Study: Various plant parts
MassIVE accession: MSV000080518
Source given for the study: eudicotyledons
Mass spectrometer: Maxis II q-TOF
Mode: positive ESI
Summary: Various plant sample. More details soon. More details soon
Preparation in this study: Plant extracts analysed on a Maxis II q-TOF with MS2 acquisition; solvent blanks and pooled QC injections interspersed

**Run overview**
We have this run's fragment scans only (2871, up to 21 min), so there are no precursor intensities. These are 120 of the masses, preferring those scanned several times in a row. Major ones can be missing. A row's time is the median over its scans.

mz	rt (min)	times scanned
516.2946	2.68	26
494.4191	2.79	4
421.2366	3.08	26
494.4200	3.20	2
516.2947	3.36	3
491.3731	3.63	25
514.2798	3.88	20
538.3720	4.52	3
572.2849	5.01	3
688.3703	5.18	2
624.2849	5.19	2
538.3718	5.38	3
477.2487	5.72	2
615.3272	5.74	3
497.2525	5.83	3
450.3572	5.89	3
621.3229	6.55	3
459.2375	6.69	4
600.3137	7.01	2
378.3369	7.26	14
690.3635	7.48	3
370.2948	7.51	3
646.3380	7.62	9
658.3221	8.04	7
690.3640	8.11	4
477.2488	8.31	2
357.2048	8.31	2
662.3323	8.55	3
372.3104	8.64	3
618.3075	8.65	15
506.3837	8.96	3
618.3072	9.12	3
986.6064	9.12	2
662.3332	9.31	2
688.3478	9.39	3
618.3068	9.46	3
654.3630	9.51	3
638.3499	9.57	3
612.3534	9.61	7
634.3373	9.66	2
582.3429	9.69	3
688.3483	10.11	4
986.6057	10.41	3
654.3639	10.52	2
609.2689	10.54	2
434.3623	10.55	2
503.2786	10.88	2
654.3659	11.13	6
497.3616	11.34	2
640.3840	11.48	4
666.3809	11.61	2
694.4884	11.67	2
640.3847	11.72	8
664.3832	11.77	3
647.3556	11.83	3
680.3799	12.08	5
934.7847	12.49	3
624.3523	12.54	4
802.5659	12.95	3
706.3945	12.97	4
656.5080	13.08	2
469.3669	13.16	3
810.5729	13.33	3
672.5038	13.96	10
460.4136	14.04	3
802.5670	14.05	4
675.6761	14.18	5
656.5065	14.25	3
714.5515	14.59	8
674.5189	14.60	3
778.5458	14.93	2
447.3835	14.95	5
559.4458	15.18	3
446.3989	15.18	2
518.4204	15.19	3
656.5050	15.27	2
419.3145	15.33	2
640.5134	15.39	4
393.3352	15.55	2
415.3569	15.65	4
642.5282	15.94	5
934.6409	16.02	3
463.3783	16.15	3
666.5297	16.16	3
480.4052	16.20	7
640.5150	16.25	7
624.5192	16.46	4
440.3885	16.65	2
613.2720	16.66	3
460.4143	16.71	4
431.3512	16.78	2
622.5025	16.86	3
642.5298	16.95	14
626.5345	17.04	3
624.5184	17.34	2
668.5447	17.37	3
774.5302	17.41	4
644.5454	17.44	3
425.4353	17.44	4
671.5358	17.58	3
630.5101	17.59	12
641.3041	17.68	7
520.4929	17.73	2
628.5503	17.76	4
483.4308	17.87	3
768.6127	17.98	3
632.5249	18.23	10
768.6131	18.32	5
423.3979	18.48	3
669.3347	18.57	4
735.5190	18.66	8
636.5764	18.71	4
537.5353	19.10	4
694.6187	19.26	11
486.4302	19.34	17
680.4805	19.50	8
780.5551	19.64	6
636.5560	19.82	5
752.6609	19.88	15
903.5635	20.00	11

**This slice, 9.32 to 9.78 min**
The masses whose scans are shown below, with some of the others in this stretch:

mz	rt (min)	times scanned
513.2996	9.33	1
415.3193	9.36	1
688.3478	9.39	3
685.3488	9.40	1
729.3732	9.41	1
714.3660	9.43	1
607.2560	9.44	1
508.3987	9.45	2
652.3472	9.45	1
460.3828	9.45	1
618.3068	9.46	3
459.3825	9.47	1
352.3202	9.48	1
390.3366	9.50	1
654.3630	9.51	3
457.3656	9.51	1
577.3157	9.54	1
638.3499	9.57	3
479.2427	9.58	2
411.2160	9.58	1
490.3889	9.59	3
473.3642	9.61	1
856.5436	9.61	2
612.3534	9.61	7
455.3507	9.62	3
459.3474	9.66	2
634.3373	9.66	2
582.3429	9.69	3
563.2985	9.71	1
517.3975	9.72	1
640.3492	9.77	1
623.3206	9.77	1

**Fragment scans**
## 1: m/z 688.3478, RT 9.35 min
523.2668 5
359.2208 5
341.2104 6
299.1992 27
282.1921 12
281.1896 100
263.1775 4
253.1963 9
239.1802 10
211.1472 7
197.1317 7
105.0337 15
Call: Best ion formula, uncertain: C41H46N5O5+. (p = 0.56).
Fragment ions:
  105.0337 = C7H5O+
  197.1317 = C15H17+
  211.1472 = C16H19+
  239.1802 = C18H23+
  263.1775 = C20H23+
  281.1896 = C20H25O+
  299.1992 = C20H27O2+
  341.2104 = C22H29O3+
  523.2668 = C32H35N4O3+ (loss of C9H11NO2)

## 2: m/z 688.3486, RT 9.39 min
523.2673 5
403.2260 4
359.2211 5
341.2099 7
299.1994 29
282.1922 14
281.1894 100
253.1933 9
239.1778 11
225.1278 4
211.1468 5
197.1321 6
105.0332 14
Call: Best ion formula, uncertain: C41H46N5O5+. (p = 0.56).
Fragment ions:
  105.0332 = C7H5O+
  197.1321 = C15H17+
  211.1468 = C16H19+
  225.1278 = C16H17O+
  239.1778 = C18H23+
  253.1933 = C19H25+
  281.1894 = C20H25O+
  299.1994 = C20H27O2+
  341.2099 = C22H29O3+
  403.2260 = C27H31O3+
  523.2673 = C32H35N4O3+ (loss of C9H11NO2)

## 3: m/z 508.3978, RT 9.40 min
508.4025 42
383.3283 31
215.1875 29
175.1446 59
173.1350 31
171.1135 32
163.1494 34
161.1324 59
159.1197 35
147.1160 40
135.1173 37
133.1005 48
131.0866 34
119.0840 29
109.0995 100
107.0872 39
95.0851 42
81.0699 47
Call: Best ion formula, uncertain: C30H54NO5+.

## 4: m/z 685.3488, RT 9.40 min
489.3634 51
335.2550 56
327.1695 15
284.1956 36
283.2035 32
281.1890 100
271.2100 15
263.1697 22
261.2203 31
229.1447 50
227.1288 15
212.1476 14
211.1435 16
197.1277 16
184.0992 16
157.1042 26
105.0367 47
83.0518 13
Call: Best ion formula, uncertain: C40H49N2O8+. Another ion of the same compound would help confirm this. (p = 0.74).
Fragment ions:
  184.0992 = C12H12N2+•
  197.1277 = C10H17N2O2+
  211.1435 = C11H19N2O2+
  227.1288 = C15H17NO+•
  229.1447 = C15H19NO+•
  261.2203 = C18H29O+
  281.1890 = C20H25O+
  283.2035 = C20H27O+
  327.1695 = C19H23N2O3+

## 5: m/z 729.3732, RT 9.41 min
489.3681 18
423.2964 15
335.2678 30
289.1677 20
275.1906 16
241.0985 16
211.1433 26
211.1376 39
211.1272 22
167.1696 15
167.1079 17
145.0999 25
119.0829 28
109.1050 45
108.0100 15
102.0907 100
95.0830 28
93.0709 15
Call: By mass alone: 145.0999 C11H13+. No formula scored well. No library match.

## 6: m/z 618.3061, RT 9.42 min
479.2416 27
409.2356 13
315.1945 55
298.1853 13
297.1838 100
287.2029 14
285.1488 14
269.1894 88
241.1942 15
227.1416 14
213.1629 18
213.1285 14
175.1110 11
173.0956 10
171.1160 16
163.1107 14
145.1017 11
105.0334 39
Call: C36H40O8, [M+NH4]+, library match (level 2). SMILES CC(=O)OC12CC(C)C(OC(=O)c3ccccc3)C1C=C(C)C(OC(=O)c1ccccc1)CC(=O)C(C)(C)C=CC(C)C2=O. Compound class: Prenol lipids.
Fragment ions:
  105.0334 = C7H5O+ benzoyl
  171.1160 = C13H15+
  173.0956 = C12H13O+
  175.1110 = C12H15O+
  213.1629 = C16H21+
  227.1416 = C16H19O+
  241.1942 = C18H25+
  269.1894 = C19H25O+
  285.1488 = C18H21O3+
  297.1838 = C20H25O2+
  315.1945 = C20H27O3+
  409.2356 = C26H33O4+
  479.2416 = C29H35O6+ (loss of C7H9NO2)

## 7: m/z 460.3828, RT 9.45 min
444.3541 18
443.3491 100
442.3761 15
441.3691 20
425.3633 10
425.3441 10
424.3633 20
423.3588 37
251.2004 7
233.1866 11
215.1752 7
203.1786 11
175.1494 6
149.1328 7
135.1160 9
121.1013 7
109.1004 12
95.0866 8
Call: Best ion formula, uncertain: C30H51O3+. The selected precursor is its M+1 isotope peak. (p = 0.51)

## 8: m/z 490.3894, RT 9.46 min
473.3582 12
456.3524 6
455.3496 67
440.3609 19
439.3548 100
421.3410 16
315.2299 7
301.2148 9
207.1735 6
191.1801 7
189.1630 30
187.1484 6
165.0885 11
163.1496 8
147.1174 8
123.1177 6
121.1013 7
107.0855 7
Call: Ion C30H52NO4+, likely [M+NH4]+ of C30H48O4; structure open.

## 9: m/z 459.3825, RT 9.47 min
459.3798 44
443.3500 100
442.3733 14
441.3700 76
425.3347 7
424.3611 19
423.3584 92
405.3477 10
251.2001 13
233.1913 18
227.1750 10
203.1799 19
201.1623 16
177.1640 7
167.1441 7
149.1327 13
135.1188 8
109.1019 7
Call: The ion is C30H51O3+. (p = 1.00).
Fragment ions:
  149.1327 = C11H17+
  177.1640 = C13H21+
  201.1623 = C15H21+
  203.1799 = C15H23+
  251.2001 = C16H27O2+
  405.3477 = C30H45+ (loss of 3 H2O)
  423.3584 = C30H47O+ (loss of 2 H2O)
  441.3700 = C30H49O2+ (loss of H2O)
  443.3500 = C29H47O3+ (loss of CH4)
  459.3798 = C30H51O3+ precursor

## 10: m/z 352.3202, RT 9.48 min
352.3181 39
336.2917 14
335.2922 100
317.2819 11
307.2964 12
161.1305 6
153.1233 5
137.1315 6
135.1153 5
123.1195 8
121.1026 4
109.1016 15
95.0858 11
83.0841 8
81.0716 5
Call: The ion is C22H42NO2+. (p = 0.99).
Fragment ions:
  95.0858 = C7H11+
  109.1016 = C8H13+
  135.1153 = C10H15+
  137.1315 = C10H17+
  307.2964 = C21H39O+ (loss of CH3NO)
  317.2819 = C22H37O+ (loss of H2O + NH3)
  335.2922 = C22H39O2+ (loss of NH3)
  352.3181 = C22H42NO2+ precursor

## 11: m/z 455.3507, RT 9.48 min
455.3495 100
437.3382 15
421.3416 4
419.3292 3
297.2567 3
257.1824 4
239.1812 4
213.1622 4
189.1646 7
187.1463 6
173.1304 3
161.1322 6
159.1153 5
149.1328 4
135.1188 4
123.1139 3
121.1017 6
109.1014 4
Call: The ion is C30H47O3+.

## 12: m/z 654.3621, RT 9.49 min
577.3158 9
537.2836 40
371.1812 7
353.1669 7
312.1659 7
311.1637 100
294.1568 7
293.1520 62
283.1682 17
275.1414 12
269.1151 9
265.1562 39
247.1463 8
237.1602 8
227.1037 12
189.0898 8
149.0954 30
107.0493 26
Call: Ion C37H52NO9+, likely [M+NH4]+ of C37H48O9; structure open. (p = 0.95). Class: Prenol lipids.
Fragment ions:
  107.0493 = C7H7O+
  149.0954 = C10H13O+
  189.0898 = C12H13O2+
  247.1463 = C19H19+
  265.1562 = C19H21O+
  269.1151 = C17H17O3+
  275.1414 = C20H19O+
  283.1682 = C19H23O2+
  293.1520 = C20H21O2+
  311.1637 = C20H23O3+
  537.2836 = C32H41O7+ (loss of C5H11NO2)
  577.3158 = C35H45O7+ (loss of C2H7NO2)

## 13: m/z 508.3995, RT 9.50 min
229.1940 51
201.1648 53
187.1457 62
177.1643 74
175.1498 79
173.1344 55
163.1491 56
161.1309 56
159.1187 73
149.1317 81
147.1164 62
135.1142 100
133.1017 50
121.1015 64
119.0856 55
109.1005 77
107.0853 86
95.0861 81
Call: The ion is C30H54NO5+. (p = 0.99).
Fragment ions:
  95.0861 = C7H11+
  107.0853 = C8H11+
  109.1005 = C8H13+
  119.0856 = C9H11+
  147.1164 = C11H15+
  149.1317 = C11H17+
  161.1309 = C12H17+
  177.1643 = C13H21+
  229.1940 = C17H25+

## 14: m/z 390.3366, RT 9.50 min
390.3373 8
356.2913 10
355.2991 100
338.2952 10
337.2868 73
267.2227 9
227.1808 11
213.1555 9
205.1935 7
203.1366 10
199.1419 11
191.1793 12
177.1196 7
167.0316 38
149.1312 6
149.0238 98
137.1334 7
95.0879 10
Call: The ion is C25H44NO2+. (p = 0.91).
Fragment ions:
  149.1312 = C11H17+
  191.1793 = C14H23+ (loss of C11H21NO2)
  205.1935 = C15H25+ (loss of C10H19NO2)
  337.2868 = C25H37+ (loss of 2 H2O + NH3)
  355.2991 = C25H39O+ (loss of H2O + NH3)
  356.2913 = C24H38NO+
  390.3373 = C25H44NO2+ precursor

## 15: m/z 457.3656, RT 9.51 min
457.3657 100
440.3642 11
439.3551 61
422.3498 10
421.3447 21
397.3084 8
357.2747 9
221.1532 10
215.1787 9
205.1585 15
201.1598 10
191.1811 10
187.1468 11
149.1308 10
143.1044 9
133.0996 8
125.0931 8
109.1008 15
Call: Ion C30H49O3+, likely [M+H]+ of C30H48O3; structure open. A better scan would help confirm this. (p = 0.81).
Fragment ions:
  109.1008 = C8H13+
  187.1468 = C14H19+
  205.1585 = C14H21O+
  215.1787 = C16H23+
  221.1532 = C14H21O2+
  397.3084 = C27H41O2+ (loss of C3H8O)
  421.3447 = C30H45O+ (loss of 2 H2O)
  439.3551 = C30H47O2+ (loss of H2O)
  440.3642 = C30H48O2+•
  457.3657 = C30H49O3+ precursor

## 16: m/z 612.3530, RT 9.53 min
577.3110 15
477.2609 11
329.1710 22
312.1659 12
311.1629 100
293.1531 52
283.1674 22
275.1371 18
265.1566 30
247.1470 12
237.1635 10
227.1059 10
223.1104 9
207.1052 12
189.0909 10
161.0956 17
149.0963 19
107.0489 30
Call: Ion C35H50NO8+, likely [M+NH4]+ of C35H46O8; structure open. (p = 0.99). Class: Prenol lipids.
Fragment ions:
  107.0489 = C7H7O+
  149.0963 = C10H13O+
  161.0956 = C11H13O+
  189.0909 = C12H13O2+
  223.1104 = C16H15O+
  227.1059 = C15H15O2+
  237.1635 = C18H21+
  247.1470 = C19H19+
  265.1566 = C19H21O+
  283.1674 = C19H23O2+
  293.1531 = C20H21O2+
  311.1629 = C20H23O3+
  477.2609 = C30H37O5+ (loss of C5H13NO3)
  577.3110 = C35H45O7+ (loss of H2O + NH3)

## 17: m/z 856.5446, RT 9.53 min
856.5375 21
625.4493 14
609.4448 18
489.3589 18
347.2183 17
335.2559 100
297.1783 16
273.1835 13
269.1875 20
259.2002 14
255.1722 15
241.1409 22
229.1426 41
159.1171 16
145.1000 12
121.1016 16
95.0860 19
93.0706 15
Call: By mass alone: 159.1171 C12H15+, 145.1000 C11H13+, 95.0860 C7H11+. No formula scored well. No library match.

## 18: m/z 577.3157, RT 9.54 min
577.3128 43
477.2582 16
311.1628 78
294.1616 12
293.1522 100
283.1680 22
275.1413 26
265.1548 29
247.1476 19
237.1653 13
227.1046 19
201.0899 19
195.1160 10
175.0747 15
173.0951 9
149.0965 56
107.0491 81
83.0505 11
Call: Elutes with scan 16, and the two masses fit one molecule, C35H46O8, as [M+NH4]+ there and [M+H-H2O]+ here. Tentatively CC=C(C)C(=O)OCC1(C)C2CC(C)C34C=C(C)C(OC(=O)C=CC=CC=CCCC)C3(O)C(O)C(CO)=CC(C4=O)C21 or a related isomer (C35H46O8, [M+H-H2O]+). (p = 0.50). Class: Prenol lipids.
Fragment ions:
  107.0491 = C7H7O+
  149.0965 = C10H13O+
  173.0951 = C12H13O+
  175.0747 = C11H11O2+
  195.1160 = C15H15+
  201.0899 = C13H13O2+
  227.1046 = C15H15O2+
  247.1476 = C19H19+
  275.1413 = C20H19O+
  283.1680 = C19H23O2+
  293.1522 = C20H21O2+
  294.1616 = C20H22O2+•
  311.1628 = C20H23O3+
  577.3128 = C35H45O7+ precursor

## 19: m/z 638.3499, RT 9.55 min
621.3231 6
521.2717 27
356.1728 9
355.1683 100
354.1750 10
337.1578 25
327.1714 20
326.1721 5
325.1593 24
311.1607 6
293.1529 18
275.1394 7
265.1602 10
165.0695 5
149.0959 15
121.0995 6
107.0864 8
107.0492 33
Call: By mass alone: 149.0959 C10H13O+, 107.0492 C7H7O+. No formula scored well. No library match.

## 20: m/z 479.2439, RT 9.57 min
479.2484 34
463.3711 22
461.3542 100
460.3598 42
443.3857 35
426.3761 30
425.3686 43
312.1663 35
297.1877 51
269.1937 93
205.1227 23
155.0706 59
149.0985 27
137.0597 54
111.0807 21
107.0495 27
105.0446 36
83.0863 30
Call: By mass alone: 155.0706 C8H11O3+, 111.0807 C7H11O+, 107.0495 C7H7O+, 105.0446 C6H5N2+, 83.0863 C6H11+. No formula scored well. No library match.

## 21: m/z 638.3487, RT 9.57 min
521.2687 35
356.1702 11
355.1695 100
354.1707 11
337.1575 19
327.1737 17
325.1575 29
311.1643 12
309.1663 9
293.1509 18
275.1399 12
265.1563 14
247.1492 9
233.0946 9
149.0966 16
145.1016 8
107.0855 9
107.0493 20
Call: By mass alone: 145.1016 C11H13+, 107.0855 C8H11+, 107.0493 C7H7O+. No formula scored well. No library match.

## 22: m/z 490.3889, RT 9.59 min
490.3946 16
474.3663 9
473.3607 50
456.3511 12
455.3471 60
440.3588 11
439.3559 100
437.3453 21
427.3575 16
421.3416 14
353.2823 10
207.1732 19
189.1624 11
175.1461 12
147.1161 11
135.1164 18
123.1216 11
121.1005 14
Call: Ion C30H52NO4+, likely [M+NH4]+ of C30H48O4; structure open.

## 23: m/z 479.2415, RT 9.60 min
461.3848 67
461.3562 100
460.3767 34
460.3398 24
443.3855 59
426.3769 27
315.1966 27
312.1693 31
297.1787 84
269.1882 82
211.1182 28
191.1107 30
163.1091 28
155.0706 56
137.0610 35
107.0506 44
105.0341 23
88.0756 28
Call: Best ion formula, uncertain: C29H35O6+. Some main peaks are unassigned, so the spectrum may be mixed.

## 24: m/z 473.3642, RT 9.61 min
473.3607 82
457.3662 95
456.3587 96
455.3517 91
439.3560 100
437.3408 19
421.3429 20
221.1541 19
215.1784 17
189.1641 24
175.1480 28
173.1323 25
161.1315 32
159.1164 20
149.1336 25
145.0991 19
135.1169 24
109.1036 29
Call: Best ion formula, uncertain: C30H49O4+. A better scan would help confirm this. (p = 0.86).
Fragment ions:
  135.1169 = C10H15+
  159.1164 = C12H15+
  161.1315 = C12H17+
  173.1323 = C13H17+
  175.1480 = C13H19+
  189.1641 = C14H21+
  215.1784 = C16H23+
  221.1541 = C14H21O2+
  437.3408 = C30H45O2+ (loss of 2 H2O)
  455.3517 = C30H47O3+ (loss of H2O)
  456.3587 = C30H48O3+•
  473.3607 = C30H49O4+ precursor

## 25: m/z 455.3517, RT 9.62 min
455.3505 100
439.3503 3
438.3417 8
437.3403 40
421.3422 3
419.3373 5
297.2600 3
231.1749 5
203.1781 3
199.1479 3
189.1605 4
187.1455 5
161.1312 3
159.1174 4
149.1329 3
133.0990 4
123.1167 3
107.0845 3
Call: Ion C30H47O3+, likely [M+H]+ of C30H46O3; structure open. (p = 0.77).
Fragment ions:
  107.0845 = C8H11+
  123.1167 = C9H15+
  149.1329 = C11H17+
  161.1312 = C12H17+
  199.1479 = C15H19+
  203.1781 = C15H23+
  231.1749 = C16H23O+
  437.3403 = C30H45O2+ (loss of H2O)
  455.3505 = C30H47O3+ precursor

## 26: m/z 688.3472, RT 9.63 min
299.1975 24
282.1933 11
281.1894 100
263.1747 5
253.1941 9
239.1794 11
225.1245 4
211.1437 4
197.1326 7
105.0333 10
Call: Best ion formula, uncertain: C41H46N5O5+. (p = 0.56).
Fragment ions:
  105.0333 = C7H5O+
  197.1326 = C15H17+
  211.1437 = C11H19N2O2+
  239.1794 = C18H23+
  253.1941 = C19H25+
  263.1747 = C15H23N2O2+
  281.1894 = C20H25O+
  299.1975 = C18H25N3O+•

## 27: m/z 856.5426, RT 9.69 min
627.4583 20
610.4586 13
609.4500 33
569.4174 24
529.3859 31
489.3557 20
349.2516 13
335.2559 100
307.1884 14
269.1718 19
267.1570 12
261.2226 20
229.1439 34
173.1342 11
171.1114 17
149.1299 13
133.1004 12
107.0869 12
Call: No formula scored well. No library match.

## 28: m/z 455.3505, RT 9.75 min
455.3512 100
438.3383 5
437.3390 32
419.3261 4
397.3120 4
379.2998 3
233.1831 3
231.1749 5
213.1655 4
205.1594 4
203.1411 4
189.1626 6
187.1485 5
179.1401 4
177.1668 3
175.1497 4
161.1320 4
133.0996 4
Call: The ion is C30H47O3+. (p = 0.99).
Fragment ions:
  161.1320 = C12H17+
  187.1485 = C14H19+
  189.1626 = C14H21+
  203.1411 = C14H19O+
  231.1749 = C16H23O+
  379.2998 = C27H39O+ (loss of C3H8O2)
  437.3390 = C30H45O2+ (loss of H2O)
  455.3512 = C30H47O3+ precursor
Structure candidates for C30H46O3 [M+H]+, most likely first:
  CC1(C)CCC23CCC4(C)C(=CCC5C6(C)CCC(O)C(C)(C)C6CCC54C)C2C1OC3=O, p=0.04
  Abruslactone A, CC12CC(OC1=O)C1(C)CCC3(C)C(=CCC4C5(C)CCC(O)C(C)(C)C5CCC43C)C1C2, p=0.04
  Ganoderic Acid Y, CC(=CCCC(C)C1CCC2(C)C3=CCC4C(C)(CCC(O)C4(C)C)C3=CCC12C)C(=O)O, p=0.04
  other, p=0.88

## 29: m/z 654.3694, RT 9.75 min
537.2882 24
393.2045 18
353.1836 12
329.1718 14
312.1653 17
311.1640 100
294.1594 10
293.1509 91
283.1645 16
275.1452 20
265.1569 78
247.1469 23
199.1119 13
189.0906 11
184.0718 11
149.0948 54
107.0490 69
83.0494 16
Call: By mass alone: 83.0494 C5H7O+. No formula scored well. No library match.

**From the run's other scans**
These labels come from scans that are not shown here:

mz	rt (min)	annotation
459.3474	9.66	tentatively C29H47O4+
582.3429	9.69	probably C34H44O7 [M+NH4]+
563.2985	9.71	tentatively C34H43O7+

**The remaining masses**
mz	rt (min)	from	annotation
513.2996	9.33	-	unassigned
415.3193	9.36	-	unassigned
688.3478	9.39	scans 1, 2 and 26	tentatively C41H46N5O5+
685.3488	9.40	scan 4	tentatively C40H49N2O8+
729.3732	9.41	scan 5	unassigned
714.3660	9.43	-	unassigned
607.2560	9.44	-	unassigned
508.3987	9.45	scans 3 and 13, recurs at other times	tentatively C30H54NO5+ (perhaps background, or a peak's tail)
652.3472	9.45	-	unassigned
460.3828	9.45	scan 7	perhaps an isotope peak of C30H51O3+
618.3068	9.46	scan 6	putatively CC(=O)OC12CC(C)C(OC(=O)c3ccccc3)C1C=C(C)C(OC(=O)c1ccccc1)CC(=O)C(C)(C)C=CC(C)C2=O, C36H40O8 [M+NH4]+
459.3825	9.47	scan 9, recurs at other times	C30H51O3+ (perhaps background, or a peak's tail)
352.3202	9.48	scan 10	C22H42NO2+
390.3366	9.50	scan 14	C25H44NO2+
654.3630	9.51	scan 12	probably C37H48O9 [M+NH4]+
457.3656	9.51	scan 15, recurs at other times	probably C30H48O3 [M+H]+ (perhaps background, or a peak's tail)
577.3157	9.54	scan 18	tentatively CC=C(C)C(=O)OCC1(C)C2CC(C)C34C=C(C)C(OC(=O)C=CC=CC=CCCC)C3(O)C(O)C(CO)=CC(C4=O)C21 or an isomer, C35H46O8 [M+H-H2O]+
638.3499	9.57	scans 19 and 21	unassigned
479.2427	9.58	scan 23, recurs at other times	tentatively C29H35O6+ (the spectrum may be mixed) (perhaps background, or a peak's tail)
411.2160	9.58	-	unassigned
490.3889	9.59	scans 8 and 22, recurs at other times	probably C30H48O4 [M+NH4]+ (perhaps background, or a peak's tail)
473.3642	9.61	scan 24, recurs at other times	tentatively C30H49O4+ (perhaps background, or a peak's tail)
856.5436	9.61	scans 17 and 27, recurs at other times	unassigned (perhaps background, or a peak's tail)
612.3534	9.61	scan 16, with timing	probably [M+NH4]+ of the molecule that gives 577.3157 (C35H46O8)
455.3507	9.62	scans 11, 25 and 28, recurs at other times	probably C30H46O3 [M+H]+ (perhaps background, or a peak's tail)
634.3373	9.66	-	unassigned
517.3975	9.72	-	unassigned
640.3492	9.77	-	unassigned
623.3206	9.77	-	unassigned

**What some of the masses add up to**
- At 9.54 min, 2 masses probably come from one molecule, tentatively CC=C(C)C(=O)OCC1(C)C2CC(C)C34C=C(C)C(OC(=O)C=CC=CC=CCCC)C3(O)C(O)C(CO)=CC(C4=O)C21 or an isomer (C35H46O8): 577.3157 [M+H-H2O]+ and 612.3534 [M+NH4]+.